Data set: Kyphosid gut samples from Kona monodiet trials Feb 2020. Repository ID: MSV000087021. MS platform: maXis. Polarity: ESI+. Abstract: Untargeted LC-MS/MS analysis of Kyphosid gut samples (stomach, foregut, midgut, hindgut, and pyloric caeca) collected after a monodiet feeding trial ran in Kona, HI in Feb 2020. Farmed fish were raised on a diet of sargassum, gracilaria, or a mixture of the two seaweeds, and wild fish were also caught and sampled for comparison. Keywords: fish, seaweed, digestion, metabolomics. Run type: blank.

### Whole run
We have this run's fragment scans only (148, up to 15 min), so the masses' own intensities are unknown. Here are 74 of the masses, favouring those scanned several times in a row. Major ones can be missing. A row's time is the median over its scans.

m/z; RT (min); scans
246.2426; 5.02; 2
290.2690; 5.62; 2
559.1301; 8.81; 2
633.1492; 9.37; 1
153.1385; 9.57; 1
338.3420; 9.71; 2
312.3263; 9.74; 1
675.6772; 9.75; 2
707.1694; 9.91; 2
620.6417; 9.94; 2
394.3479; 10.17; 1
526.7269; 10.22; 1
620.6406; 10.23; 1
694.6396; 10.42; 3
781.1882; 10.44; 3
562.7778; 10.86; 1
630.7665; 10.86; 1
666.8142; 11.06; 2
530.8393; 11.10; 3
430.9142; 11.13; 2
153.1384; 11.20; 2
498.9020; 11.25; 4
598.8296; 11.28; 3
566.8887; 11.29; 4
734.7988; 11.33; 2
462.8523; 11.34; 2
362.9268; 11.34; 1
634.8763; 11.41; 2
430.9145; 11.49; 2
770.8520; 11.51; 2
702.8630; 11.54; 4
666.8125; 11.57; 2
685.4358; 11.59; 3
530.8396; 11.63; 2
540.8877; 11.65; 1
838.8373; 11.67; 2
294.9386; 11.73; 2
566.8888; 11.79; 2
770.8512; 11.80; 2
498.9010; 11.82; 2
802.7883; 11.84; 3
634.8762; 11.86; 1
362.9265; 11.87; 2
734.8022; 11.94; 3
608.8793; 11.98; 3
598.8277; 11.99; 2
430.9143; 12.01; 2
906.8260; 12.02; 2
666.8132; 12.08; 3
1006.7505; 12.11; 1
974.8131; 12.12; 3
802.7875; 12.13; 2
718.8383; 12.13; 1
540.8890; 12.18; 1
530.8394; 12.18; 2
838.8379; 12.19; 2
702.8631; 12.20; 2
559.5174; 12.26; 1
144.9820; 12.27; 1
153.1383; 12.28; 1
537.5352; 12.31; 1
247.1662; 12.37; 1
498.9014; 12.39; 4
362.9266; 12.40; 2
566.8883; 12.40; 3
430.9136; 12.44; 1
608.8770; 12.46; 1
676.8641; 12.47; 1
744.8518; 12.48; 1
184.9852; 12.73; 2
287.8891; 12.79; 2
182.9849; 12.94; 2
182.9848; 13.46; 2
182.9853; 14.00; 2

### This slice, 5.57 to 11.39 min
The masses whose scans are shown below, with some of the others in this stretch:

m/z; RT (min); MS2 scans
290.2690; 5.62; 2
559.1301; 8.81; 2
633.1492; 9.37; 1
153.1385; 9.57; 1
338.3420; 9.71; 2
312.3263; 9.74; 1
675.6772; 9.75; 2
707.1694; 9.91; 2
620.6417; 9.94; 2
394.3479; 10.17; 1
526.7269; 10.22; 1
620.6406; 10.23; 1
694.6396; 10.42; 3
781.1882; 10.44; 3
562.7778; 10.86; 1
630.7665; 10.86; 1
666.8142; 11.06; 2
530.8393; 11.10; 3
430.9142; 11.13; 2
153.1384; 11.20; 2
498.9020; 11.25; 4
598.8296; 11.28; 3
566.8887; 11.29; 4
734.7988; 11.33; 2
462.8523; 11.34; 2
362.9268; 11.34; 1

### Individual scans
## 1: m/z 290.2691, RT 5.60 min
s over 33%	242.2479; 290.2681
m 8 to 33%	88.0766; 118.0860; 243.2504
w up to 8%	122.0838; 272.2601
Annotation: Likely formula C16H35NO3 ([M+H]+, ion C16H36NO3+). Confidence 0.81. Class: Organonitrogen compounds.
Peak formulas, by exact mass: 88.0766 C4H10NO+; 118.0860 C5H12NO2+; 242.2479 C15H32NO+ (CH4O2 lost); 290.2681 C16H36NO3+ (precursor)
Chance of each structure for C16H35NO3 [M+H]+: N,N-bis(2-hydroxyethyl)dodecan-1-amine oxide, CCCCCCCCCCCC[N+]([O-])(CCO)CCO 46%; other 54%

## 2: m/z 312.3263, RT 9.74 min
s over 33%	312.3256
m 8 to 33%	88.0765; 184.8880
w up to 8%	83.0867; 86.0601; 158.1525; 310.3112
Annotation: Tentative composition C20H42NO+. A better scan would help confirm this.

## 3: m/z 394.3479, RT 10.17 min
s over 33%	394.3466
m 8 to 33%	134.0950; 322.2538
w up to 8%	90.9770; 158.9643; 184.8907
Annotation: Tentative composition C28H44N+.

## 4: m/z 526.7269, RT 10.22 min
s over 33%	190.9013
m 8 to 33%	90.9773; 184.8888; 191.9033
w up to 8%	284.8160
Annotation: Reads as inorganic or metal-containing ion. Confidence 0.65.

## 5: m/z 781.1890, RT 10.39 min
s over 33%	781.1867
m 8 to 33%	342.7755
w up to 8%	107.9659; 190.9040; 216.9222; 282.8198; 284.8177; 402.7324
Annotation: Reads as siloxane background ion. A better scan would help confirm this. Confidence 0.92.

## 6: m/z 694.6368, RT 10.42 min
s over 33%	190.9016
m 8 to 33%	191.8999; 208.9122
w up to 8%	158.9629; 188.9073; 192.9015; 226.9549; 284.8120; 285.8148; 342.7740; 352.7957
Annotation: Reads as inorganic or metal-containing ion. Confidence 0.80.

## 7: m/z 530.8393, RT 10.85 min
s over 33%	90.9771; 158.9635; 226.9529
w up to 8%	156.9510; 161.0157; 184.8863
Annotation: Reads as salt cluster ion (C5H9O12Cl2Na7K+). Confidence 0.85.

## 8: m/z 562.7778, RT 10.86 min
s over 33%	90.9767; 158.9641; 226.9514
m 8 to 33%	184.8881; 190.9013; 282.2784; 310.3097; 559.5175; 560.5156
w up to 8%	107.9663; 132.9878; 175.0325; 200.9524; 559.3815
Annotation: Reads as inorganic or metal-containing ion. Confidence 0.80.

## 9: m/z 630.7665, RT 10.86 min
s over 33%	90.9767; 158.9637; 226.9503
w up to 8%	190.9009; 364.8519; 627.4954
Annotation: Reads as inorganic or metal-containing ion. A better scan would help confirm this. Confidence 0.78.

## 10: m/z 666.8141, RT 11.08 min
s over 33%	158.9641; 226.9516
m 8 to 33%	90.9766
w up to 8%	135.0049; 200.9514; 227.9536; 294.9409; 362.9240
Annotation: Reads as inorganic or metal-containing ion. Confidence 0.80.

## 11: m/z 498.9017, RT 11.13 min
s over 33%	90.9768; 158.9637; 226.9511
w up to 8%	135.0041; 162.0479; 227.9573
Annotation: Reads as salt cluster ion. Confidence 0.96.

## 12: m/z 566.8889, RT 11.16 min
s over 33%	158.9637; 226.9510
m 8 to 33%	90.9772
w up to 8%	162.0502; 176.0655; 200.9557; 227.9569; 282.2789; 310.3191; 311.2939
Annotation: Reads as salt cluster ion. Confidence 0.80.

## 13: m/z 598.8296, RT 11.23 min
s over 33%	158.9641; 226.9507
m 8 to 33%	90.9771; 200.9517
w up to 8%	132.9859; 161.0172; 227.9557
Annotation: Reads as inorganic or metal-containing ion. Confidence 0.80.

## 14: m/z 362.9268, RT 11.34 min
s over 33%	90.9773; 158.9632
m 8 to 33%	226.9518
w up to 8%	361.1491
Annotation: Reads as salt cluster ion. Confidence 0.80.

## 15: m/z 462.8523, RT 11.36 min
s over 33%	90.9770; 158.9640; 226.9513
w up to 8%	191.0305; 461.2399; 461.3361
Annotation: Reads as salt cluster ion (C4H8O10Cl2Na6K+). Confidence 0.87.

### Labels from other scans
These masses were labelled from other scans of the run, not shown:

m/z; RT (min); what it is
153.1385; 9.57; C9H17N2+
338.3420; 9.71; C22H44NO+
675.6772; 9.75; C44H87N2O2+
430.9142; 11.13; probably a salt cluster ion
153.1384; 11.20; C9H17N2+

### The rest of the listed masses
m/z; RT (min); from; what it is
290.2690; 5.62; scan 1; probably C16H35NO3 [M+H]+
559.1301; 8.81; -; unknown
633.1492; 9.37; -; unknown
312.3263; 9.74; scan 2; tentatively C20H42NO+
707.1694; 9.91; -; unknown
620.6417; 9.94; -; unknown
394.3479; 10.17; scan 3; tentatively C28H44N+
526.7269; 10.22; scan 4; probably an inorganic or metal-containing ion
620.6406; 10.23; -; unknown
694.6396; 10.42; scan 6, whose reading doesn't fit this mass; unknown
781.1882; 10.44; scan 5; probably a siloxane background ion
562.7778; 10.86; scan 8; probably an inorganic or metal-containing ion
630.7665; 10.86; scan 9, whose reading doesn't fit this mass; unknown
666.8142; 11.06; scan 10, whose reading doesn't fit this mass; unknown
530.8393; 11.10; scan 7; probably a salt cluster ion
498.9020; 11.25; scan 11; probably a salt cluster ion
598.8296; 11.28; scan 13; probably an inorganic or metal-containing ion
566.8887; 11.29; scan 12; probably a salt cluster ion
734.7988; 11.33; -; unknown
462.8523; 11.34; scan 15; probably a salt cluster ion
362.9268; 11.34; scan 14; probably a salt cluster ion